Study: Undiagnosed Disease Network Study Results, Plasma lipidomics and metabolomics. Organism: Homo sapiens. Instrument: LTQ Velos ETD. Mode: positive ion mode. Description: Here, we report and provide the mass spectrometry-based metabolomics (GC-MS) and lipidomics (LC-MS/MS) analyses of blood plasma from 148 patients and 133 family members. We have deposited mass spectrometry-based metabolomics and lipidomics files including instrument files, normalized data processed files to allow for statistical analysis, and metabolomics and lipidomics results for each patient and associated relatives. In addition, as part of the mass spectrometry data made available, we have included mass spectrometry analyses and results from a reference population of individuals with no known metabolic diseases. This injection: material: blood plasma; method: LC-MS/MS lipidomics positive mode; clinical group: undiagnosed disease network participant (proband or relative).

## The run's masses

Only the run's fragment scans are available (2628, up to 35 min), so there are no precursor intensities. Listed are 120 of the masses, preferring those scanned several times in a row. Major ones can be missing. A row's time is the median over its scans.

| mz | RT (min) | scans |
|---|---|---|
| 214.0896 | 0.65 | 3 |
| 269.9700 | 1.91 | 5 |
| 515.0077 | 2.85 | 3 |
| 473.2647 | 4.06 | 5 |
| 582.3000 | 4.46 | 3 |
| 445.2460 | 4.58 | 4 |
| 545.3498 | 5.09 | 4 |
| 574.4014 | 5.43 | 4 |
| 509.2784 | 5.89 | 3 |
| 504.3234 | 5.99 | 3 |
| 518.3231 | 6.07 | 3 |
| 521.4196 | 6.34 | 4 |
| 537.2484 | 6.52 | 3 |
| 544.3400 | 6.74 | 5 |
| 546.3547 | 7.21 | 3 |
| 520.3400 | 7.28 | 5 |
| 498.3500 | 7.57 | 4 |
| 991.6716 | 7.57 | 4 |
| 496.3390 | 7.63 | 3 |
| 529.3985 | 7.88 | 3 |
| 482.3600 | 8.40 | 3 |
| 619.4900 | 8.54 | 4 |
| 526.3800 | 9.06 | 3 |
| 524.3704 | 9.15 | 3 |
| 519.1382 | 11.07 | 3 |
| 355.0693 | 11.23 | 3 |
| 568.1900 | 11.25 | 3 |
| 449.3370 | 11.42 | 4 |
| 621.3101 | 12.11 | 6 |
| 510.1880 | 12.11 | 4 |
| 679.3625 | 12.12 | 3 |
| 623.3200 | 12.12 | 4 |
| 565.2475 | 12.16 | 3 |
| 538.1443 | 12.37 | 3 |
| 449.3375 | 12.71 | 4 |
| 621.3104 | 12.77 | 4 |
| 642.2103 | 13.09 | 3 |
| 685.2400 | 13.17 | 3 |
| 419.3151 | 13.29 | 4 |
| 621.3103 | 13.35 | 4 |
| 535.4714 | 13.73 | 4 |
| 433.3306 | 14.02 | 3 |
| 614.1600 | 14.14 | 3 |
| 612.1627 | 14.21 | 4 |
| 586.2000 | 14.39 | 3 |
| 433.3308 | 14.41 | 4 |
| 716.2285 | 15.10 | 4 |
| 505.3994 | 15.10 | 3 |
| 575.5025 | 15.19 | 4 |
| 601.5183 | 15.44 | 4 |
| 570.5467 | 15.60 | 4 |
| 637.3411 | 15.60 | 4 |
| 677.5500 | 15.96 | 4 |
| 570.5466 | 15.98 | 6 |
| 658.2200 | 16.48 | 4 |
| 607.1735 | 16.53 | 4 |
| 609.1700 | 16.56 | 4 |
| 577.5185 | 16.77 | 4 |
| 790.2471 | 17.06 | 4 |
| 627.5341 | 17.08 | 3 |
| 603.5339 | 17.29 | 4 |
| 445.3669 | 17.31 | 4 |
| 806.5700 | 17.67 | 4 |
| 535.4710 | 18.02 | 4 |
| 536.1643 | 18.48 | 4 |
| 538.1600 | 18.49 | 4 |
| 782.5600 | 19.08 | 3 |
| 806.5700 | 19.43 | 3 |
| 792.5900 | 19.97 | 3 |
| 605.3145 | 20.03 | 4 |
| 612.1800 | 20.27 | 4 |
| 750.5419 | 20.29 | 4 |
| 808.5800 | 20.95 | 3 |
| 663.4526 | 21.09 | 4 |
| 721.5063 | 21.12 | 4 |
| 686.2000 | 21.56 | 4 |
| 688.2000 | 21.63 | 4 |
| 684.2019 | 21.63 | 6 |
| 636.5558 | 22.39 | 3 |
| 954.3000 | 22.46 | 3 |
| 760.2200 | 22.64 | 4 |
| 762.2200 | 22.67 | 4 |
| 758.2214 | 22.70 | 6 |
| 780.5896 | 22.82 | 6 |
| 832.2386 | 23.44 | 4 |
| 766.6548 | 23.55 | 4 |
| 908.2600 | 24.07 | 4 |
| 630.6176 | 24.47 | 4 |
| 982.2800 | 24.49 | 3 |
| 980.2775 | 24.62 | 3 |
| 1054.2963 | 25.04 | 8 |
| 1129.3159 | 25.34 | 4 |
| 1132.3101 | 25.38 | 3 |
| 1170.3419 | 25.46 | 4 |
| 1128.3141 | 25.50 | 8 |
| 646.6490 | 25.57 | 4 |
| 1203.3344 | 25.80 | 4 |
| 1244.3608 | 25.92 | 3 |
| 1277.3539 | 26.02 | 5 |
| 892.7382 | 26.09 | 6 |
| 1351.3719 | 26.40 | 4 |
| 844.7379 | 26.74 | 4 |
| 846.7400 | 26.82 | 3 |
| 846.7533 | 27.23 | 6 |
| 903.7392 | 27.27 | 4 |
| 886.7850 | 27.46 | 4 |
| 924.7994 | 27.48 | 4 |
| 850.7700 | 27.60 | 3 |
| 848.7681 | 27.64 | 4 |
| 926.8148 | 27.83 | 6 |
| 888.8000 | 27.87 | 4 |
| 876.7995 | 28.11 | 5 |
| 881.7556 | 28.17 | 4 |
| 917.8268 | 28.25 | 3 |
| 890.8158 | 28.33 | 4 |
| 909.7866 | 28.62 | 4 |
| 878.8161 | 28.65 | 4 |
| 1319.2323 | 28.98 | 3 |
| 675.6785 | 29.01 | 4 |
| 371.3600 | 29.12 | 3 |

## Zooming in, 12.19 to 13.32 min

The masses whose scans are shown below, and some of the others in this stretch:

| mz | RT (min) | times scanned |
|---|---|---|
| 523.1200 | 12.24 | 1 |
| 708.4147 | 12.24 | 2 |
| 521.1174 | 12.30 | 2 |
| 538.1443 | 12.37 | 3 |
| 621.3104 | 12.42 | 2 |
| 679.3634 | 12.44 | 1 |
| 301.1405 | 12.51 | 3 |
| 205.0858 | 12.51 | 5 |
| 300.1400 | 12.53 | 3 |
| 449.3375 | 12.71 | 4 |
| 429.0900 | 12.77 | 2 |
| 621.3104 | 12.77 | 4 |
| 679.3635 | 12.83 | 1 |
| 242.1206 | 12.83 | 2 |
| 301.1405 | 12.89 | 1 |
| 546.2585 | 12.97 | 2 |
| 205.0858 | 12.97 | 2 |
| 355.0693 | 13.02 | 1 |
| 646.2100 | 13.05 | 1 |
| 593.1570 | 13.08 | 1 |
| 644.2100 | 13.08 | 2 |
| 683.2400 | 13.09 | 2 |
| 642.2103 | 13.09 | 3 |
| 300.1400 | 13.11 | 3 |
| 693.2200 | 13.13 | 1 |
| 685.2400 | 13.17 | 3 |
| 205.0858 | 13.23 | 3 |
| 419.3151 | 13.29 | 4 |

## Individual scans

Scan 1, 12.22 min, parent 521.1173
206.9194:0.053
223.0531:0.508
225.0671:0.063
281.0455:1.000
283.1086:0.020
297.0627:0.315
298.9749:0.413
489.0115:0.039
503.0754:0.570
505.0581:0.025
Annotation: Reads as siloxane background ion. A better scan would help confirm this.

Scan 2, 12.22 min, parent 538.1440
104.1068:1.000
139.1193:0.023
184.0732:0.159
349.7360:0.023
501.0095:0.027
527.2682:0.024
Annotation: By mass alone: 104.1068 C5H14NO+. Candidate ion formulas, none certain: C22H30NNaO11P+ 0.15.

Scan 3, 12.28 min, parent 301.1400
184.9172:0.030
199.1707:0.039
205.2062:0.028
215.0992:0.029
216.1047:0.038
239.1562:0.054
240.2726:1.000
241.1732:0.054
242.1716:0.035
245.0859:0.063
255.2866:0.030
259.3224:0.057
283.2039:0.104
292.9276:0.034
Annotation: Ion formula C16H22NaO4+; adduct and structure open. Another ion of the same compound would help confirm this.

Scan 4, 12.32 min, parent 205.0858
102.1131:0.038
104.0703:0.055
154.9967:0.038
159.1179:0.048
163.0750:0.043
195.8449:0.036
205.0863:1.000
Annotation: Ion formula C12H13O3+; adduct and structure open. A better scan would help confirm this.

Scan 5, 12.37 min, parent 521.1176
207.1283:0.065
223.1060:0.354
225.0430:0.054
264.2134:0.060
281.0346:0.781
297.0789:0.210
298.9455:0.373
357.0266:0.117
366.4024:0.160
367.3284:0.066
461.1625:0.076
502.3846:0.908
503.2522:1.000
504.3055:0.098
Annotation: Reads as siloxane background ion. A better scan would help confirm this.

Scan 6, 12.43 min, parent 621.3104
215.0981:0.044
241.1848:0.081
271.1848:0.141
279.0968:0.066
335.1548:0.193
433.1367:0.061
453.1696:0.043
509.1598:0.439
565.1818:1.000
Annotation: Ion formula C33H51O7P2+; adduct and structure open. A better scan would help confirm this. Some main peaks are unassigned, so the spectrum may be mixed.

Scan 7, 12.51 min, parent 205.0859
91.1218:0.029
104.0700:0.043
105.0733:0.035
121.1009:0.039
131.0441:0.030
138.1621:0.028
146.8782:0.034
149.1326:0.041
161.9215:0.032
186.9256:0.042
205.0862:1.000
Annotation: Ion formula C12H13O3+; adduct and structure open. A better scan would help confirm this.

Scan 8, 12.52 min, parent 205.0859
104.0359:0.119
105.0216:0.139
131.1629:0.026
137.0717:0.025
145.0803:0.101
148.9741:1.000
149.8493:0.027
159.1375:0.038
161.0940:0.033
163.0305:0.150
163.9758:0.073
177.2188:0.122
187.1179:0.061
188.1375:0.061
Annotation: Ion formula C12H13O3+; adduct and structure open. A better scan would help confirm this. Some main peaks are unassigned, so the spectrum may be mixed.

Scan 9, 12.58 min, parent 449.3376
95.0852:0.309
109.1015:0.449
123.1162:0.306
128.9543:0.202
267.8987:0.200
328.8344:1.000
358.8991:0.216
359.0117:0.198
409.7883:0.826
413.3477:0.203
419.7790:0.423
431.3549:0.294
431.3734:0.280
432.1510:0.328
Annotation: Tentative composition C26H45N2O4+. A better scan would help confirm this.

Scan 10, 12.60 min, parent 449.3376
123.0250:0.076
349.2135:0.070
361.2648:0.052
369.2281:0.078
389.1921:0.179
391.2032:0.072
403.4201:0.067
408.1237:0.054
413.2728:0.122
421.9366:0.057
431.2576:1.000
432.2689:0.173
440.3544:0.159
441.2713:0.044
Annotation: Tentative composition C26H45N2O4+. A better scan would help confirm this. Some main peaks are unassigned, so the spectrum may be mixed.

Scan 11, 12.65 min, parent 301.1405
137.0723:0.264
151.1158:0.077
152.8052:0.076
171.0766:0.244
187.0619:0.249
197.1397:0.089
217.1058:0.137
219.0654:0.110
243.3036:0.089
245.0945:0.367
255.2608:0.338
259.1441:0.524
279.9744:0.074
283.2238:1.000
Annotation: Tentative composition C16H22NaO4+. A better scan would help confirm this.

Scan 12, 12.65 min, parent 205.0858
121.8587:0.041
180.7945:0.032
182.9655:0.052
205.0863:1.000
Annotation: Tentative composition C12H13O3+.

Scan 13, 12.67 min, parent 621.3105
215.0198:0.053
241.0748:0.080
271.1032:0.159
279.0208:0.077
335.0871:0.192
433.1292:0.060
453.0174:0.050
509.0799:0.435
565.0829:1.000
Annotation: Ion formula C33H51O7P2+; adduct and structure open. A better scan would help confirm this. Some main peaks are unassigned, so the spectrum may be mixed.

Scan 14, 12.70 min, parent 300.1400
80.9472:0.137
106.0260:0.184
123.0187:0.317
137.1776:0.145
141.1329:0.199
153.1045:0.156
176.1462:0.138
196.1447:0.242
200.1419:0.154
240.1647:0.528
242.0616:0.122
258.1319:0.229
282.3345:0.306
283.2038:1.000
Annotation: No annotation.

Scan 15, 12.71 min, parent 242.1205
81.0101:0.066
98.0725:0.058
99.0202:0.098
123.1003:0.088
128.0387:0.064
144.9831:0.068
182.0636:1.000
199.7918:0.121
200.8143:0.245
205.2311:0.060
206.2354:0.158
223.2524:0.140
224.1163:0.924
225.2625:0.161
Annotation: Tentative composition C12H20NO2S+. Some main peaks are unassigned, so the spectrum may be mixed.

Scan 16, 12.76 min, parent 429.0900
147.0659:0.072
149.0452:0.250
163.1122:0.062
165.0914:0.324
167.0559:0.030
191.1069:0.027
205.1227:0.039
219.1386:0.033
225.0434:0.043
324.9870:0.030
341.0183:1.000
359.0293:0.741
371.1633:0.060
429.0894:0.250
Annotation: Reads as siloxane background ion.

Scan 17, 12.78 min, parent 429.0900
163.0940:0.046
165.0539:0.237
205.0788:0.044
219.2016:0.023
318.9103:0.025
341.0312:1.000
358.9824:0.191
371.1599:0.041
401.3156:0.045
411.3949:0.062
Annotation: Reads as siloxane background ion. A better scan would help confirm this.

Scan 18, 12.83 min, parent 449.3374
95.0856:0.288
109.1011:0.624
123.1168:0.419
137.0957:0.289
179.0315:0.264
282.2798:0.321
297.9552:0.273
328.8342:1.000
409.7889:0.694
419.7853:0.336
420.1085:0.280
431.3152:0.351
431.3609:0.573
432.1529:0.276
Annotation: Tentative composition C26H45N2O4+. A better scan would help confirm this.

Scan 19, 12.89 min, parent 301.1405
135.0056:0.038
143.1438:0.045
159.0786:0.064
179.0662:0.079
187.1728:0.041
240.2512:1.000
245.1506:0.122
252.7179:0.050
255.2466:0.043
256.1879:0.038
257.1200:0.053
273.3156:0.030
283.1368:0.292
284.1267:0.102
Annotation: Ion formula C16H22NaO4+; adduct and structure open. Another ion of the same compound would help confirm this.

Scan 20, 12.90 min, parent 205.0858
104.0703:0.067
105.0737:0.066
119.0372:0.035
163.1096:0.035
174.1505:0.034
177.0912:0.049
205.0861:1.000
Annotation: Tentative composition C12H13O3+. A better scan would help confirm this.

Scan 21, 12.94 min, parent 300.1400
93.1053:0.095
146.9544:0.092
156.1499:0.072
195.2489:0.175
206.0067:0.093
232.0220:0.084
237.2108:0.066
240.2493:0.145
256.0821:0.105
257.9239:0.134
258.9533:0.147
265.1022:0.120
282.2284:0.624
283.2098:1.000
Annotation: Losses from the precursor: H2O + NH3 to 265.1022.

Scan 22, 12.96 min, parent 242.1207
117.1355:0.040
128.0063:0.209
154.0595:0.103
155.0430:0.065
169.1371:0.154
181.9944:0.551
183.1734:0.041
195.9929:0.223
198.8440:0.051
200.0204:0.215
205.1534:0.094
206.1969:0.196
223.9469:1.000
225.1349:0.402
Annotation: Tentative composition C12H20NO2S+. A better scan would help confirm this. Some main peaks are unassigned, so the spectrum may be mixed.

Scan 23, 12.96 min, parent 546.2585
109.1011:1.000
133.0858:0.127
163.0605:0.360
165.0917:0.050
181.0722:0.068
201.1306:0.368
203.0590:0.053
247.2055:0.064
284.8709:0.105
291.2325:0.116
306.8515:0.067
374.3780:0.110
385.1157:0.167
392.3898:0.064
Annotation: By mass alone: 163.0605 C6H11O5+, 133.0858 C6H13O3+, 109.1011 C8H13+.

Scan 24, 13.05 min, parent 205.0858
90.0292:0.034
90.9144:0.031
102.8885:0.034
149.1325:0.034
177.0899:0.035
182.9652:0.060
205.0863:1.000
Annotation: Tentative composition C12H13O3+. A better scan would help confirm this.

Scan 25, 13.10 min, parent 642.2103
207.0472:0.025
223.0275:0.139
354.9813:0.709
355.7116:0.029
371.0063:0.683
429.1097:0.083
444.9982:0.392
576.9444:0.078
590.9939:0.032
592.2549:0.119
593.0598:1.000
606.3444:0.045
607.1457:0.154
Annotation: Reads as siloxane background ion. A better scan would help confirm this.

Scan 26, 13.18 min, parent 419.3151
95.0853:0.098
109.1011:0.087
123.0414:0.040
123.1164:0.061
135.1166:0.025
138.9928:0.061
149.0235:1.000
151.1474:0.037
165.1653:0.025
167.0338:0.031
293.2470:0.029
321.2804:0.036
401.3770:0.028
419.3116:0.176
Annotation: Ion C26H43O4+, likely [M+H]+ of C26H42O4; structure open. Likely class: Benzene and substituted derivatives.
Peak formulas, by exact mass: m/z 419.3116 precursor; m/z 149.0235 C8H5O3+; m/z 123.1164 C9H15+; m/z 109.1011 C8H13+; m/z 95.0853 C7H11+

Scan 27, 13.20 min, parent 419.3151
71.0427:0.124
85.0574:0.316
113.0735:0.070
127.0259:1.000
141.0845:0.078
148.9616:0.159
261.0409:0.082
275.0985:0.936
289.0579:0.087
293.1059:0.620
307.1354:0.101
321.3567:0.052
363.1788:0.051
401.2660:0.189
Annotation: Ion formula C26H43O4+; adduct and structure open. A better scan would help confirm this. Some main peaks are unassigned, so the spectrum may be mixed.

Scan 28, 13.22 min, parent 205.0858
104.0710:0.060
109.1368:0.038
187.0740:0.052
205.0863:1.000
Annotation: Tentative composition C12H13O3+.

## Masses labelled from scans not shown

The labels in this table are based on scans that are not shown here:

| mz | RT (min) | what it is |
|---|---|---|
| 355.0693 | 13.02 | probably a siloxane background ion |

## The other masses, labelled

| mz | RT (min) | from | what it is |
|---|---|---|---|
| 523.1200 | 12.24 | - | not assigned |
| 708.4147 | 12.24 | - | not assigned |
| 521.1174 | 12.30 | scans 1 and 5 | probably a siloxane background ion |
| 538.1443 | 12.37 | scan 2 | not assigned |
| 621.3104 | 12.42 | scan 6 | probably C33H51O7P2+ (the spectrum may be mixed) |
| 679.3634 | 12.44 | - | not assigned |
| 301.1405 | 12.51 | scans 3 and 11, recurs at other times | probably C16H22NaO4+ (perhaps background, or a peak's tail) |
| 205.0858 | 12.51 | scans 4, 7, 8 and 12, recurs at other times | probably C12H13O3+ (perhaps background, or a peak's tail) |
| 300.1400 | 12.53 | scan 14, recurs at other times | not assigned (perhaps background, or a peak's tail) |
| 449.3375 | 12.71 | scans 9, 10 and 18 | tentatively C26H45N2O4+ |
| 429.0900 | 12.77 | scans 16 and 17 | probably a siloxane background ion |
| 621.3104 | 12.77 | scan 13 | probably C33H51O7P2+ (the spectrum may be mixed) |
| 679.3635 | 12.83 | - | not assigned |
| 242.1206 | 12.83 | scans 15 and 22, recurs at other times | tentatively C12H20NO2S+ (the spectrum may be mixed) (perhaps background, or a peak's tail) |
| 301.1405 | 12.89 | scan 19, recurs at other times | probably C16H22NaO4+ (perhaps background, or a peak's tail) |
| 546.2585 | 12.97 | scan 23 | not assigned |
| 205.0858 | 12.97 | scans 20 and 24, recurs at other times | tentatively C12H13O3+ (perhaps background, or a peak's tail) |
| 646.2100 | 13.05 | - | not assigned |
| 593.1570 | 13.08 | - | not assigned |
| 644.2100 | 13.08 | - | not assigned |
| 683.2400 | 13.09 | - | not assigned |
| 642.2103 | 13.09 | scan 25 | probably a siloxane background ion |
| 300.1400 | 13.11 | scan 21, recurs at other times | not assigned (perhaps background, or a peak's tail) |
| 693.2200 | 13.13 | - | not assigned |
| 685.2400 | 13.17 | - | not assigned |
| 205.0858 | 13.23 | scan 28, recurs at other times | tentatively C12H13O3+ (perhaps background, or a peak's tail) |
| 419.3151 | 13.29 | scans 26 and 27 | probably C26H42O4 [M+H]+ |